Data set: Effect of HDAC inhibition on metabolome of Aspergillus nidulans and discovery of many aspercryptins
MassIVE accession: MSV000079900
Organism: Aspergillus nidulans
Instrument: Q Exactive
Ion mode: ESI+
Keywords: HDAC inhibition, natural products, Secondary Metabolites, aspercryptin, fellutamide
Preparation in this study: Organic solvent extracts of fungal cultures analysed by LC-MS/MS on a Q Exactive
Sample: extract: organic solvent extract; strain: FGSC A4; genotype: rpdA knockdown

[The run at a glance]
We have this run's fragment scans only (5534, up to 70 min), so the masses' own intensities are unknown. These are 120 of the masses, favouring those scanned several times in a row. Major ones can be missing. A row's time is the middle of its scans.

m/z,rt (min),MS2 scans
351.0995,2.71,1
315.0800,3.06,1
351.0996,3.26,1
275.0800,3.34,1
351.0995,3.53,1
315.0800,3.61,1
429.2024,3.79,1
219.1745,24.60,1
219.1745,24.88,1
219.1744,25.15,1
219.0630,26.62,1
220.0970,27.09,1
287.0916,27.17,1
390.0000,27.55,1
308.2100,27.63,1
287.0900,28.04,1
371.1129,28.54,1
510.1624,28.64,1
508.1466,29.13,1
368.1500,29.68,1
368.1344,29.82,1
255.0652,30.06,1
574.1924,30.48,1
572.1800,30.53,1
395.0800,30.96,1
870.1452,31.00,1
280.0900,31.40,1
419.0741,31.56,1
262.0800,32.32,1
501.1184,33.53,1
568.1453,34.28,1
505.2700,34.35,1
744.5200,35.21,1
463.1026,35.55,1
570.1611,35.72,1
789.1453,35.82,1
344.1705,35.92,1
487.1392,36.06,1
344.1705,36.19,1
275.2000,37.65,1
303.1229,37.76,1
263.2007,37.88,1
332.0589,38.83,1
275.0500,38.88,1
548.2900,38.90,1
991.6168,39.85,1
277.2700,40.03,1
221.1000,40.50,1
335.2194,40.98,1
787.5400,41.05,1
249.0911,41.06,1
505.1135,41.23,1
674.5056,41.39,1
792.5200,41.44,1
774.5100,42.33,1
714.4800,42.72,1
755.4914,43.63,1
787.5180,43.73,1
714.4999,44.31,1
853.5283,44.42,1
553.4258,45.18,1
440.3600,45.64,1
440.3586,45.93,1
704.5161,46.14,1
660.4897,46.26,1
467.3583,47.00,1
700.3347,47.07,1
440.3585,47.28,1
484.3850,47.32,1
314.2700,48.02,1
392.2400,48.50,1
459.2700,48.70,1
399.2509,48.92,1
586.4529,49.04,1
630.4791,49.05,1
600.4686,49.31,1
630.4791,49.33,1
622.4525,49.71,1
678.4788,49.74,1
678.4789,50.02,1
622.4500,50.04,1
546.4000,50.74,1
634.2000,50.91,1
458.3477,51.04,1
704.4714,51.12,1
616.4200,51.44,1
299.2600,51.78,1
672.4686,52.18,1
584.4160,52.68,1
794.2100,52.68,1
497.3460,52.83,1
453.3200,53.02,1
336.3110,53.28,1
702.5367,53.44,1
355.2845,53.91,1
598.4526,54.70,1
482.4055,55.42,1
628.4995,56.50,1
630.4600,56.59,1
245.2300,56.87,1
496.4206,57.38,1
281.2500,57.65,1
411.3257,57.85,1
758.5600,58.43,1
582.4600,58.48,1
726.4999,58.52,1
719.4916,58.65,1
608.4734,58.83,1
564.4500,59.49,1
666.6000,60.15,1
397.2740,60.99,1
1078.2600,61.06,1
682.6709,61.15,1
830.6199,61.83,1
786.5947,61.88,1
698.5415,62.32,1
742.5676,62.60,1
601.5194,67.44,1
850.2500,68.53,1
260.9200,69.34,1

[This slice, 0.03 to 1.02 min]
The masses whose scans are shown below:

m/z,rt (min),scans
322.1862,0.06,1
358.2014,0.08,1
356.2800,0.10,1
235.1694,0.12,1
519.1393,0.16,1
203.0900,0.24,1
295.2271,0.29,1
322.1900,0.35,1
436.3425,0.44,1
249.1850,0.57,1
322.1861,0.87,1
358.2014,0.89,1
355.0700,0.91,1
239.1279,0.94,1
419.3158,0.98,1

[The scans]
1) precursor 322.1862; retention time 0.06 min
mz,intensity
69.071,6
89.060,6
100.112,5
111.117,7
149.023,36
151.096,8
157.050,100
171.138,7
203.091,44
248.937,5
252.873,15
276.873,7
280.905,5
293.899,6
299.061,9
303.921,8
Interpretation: Likely formula C14H24O7 ([M+NH4]+, ion C14H28NO7+). Confidence 0.87.
Chance of each structure for C14H24O7 [M+NH4]+:
CCCCOC(=O)CC(O)(CC(=O)OCC)C(=O)OCC (8%)
triethyl 2-ethoxypropane-1,2,3-tricarboxylate, CCOC(=O)CC(CC(=O)OCC)(OCC)C(=O)OCC (7%)
diethyl 2-(diethoxymethyl)-3-formylbutanedioate, CCOC(=O)C(C=O)C(C(=O)OCC)C(OCC)OCC (5%)
none of these (80%)
Peak assignments:
203.091 = C9H15O5+
171.138 = C10H19O2+
157.050 = C7H9O4+
151.096 = C6H15O4+
149.023 = C8H5O3+
111.117 = C8H15+
89.060 = C4H9O2+
69.071 = C5H9+

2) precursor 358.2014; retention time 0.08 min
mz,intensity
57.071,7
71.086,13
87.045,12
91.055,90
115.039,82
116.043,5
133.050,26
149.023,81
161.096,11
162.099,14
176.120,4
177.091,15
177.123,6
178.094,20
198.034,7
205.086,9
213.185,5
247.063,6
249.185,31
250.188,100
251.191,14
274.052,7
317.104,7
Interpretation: Likely formula C21H24O4 ([M+NH4]+, ion C21H28NO4+). Confidence 0.86.
Peak assignments:
249.185 = C16H25O2+
205.086 = C12H13O3+
177.091 = C11H13O2+
161.096 = C11H13O+
149.023 = C8H5O3+
133.050 = C5H9O4+
115.039 = C5H7O3+
91.055 = C7H7+
87.045 = C4H7O2+
71.086 = C5H11+
57.071 = C4H9+

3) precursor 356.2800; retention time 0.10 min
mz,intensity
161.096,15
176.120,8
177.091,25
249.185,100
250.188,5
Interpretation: Likely formula C20H34O4 ([M+NH4]+, ion C20H38NO4+). Some main peaks are unassigned, so the spectrum may be mixed.

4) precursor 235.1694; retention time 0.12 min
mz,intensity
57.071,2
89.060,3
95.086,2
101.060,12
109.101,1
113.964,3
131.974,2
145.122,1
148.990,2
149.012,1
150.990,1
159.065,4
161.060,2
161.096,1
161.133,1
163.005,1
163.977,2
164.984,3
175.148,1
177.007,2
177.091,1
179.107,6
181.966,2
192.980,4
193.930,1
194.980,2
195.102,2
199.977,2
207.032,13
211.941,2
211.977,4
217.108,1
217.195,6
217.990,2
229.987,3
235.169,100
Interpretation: Likely formula C15H22O2 ([M+H]+, ion C15H23O2+).

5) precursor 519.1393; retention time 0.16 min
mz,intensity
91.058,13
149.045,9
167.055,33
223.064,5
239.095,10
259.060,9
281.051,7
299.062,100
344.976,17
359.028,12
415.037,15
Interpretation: Reads as siloxane background ion. Confidence 0.95.

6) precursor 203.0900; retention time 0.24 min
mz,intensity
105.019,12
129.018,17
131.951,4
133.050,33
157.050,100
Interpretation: Mass differences fit C2H6O to 157.050. Low-mass fragments fit 105.019 C3H5O4+.

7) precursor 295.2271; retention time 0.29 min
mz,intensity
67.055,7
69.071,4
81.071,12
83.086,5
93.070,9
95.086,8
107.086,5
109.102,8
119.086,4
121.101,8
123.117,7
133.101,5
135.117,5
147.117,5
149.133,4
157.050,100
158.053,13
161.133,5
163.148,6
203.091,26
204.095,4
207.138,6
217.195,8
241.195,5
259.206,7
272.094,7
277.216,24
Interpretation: Ion formula C18H31O3+; adduct and structure open. Some main peaks are unassigned, so the spectrum may be mixed.

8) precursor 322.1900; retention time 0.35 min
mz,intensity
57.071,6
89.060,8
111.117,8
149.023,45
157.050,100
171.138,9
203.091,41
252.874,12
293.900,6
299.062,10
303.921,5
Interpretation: Low-mass fragments fit 111.117 C8H15+, 89.060 C4H9O2+, 57.071 C4H9+.

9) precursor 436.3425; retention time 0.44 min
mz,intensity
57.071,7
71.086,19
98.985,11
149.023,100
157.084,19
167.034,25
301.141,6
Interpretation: Ion formula C26H46NO4+; adduct and structure open. Another ion of the same compound would help confirm this. Confidence 0.91.
Peak assignments:
167.034 = C8H7O4+
149.023 = C8H5O3+
71.086 = C5H11+
57.071 = C4H9+

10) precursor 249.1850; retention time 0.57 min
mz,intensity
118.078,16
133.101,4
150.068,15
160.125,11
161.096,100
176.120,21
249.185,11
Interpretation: Ion formula C16H25O2+; adduct and structure open. Confidence 0.98.
Peak assignments:
249.185 = C16H25O2+ (precursor)
176.120 = C12H16O+•
161.096 = C11H13O+ (C5H12O lost)
160.125 = C12H16+•
150.068 = C9H10O2+•
133.101 = C10H13+
118.078 = C9H10+•

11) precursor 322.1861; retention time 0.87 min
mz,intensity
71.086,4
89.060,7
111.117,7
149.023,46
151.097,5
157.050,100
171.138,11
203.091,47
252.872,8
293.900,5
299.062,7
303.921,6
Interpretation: Likely formula C14H24O7 ([M+NH4]+, ion C14H28NO7+). Confidence 0.88.
Chance of each structure for C14H24O7 [M+NH4]+:
CCCCOC(=O)CC(O)(CC(=O)OCC)C(=O)OCC (8%)
triethyl 2-ethoxypropane-1,2,3-tricarboxylate, CCOC(=O)CC(CC(=O)OCC)(OCC)C(=O)OCC (7%)
diethyl 2-(diethoxymethyl)-3-formylbutanedioate, CCOC(=O)C(C=O)C(C(=O)OCC)C(OCC)OCC (5%)
none of these (80%)
Peak assignments:
203.091 = C9H15O5+
171.138 = C10H19O2+
157.050 = C7H9O4+
151.097 = C6H15O4+
149.023 = C8H5O3+
111.117 = C8H15+
89.060 = C4H9O2+
71.086 = C5H11+

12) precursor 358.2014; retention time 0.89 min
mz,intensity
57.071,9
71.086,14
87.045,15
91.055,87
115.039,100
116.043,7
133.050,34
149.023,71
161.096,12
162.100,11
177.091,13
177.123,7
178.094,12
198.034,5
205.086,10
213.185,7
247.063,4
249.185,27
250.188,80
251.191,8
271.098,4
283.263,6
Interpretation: Likely formula C21H24O4 ([M+NH4]+, ion C21H28NO4+). Confidence 0.86.
Peak assignments:
271.098 = C16H15O4+ (C5H13N lost)
249.185 = C16H25O2+
205.086 = C12H13O3+
177.091 = C11H13O2+
161.096 = C11H13O+
149.023 = C8H5O3+
133.050 = C5H9O4+
115.039 = C5H7O3+
91.055 = C7H7+
87.045 = C4H7O2+
71.086 = C5H11+
57.071 = C4H9+

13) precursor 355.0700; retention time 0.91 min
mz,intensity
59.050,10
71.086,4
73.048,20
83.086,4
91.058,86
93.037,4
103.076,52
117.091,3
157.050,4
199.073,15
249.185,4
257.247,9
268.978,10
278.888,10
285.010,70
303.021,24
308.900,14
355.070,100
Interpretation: Low-mass fragments fit 103.076 C5H11O2+, 59.050 C3H7O+.

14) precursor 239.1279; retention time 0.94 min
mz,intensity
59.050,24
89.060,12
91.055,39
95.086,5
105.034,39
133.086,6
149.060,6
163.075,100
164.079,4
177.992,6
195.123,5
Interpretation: Likely formula C13H18O4 ([M+H]+, ion C13H19O4+). Confidence 1.00.
Peak assignments:
163.075 = C10H11O2+ (C3H8O2 lost)
149.060 = C9H9O2+ (C4H10O2 lost)
133.086 = C6H13O3+
105.034 = C7H5O+
95.086 = C7H11+
91.055 = C7H7+
89.060 = C4H9O2+
59.050 = C3H7O+

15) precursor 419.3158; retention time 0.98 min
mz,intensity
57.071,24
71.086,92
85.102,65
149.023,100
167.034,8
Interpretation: Likely formula C26H42O4 ([M+H]+, ion C26H43O4+). Confidence 0.99.
Peak assignments:
167.034 = C8H7O4+
149.023 = C8H5O3+
85.102 = C6H13+
71.086 = C5H11+
57.071 = C4H9+

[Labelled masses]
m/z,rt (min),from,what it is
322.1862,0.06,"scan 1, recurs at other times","probably C14H24O7 [M+NH4]+ (perhaps background, or a peak's tail)"
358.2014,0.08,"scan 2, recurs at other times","probably C21H24O4 [M+NH4]+ (perhaps background, or a peak's tail)"
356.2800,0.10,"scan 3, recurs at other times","probably C20H34O4 [M+NH4]+ (the spectrum may be mixed) (perhaps background, or a peak's tail)"
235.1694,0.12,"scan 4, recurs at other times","probably C15H22O2 [M+H]+ (perhaps background, or a peak's tail)"
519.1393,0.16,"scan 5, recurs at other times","probably a siloxane background ion (perhaps background, or a peak's tail)"
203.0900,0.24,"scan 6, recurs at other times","unassigned (perhaps background, or a peak's tail)"
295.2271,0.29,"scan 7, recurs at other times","probably C18H31O3+ (the spectrum may be mixed) (perhaps background, or a peak's tail)"
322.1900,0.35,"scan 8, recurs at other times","unassigned (perhaps background, or a peak's tail)"
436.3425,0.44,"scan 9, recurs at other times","probably C26H46NO4+ (perhaps background, or a peak's tail)"
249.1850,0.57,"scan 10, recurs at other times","C16H25O2+ (perhaps background, or a peak's tail)"
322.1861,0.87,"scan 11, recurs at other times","probably C14H24O7 [M+NH4]+ (perhaps background, or a peak's tail)"
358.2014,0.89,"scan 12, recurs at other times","probably C21H24O4 [M+NH4]+ (perhaps background, or a peak's tail)"
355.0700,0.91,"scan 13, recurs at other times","unassigned (perhaps background, or a peak's tail)"
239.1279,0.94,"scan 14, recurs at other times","probably C13H18O4 [M+H]+ (perhaps background, or a peak's tail)"
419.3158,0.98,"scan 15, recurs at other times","probably C26H42O4 [M+H]+ (perhaps background, or a peak's tail)"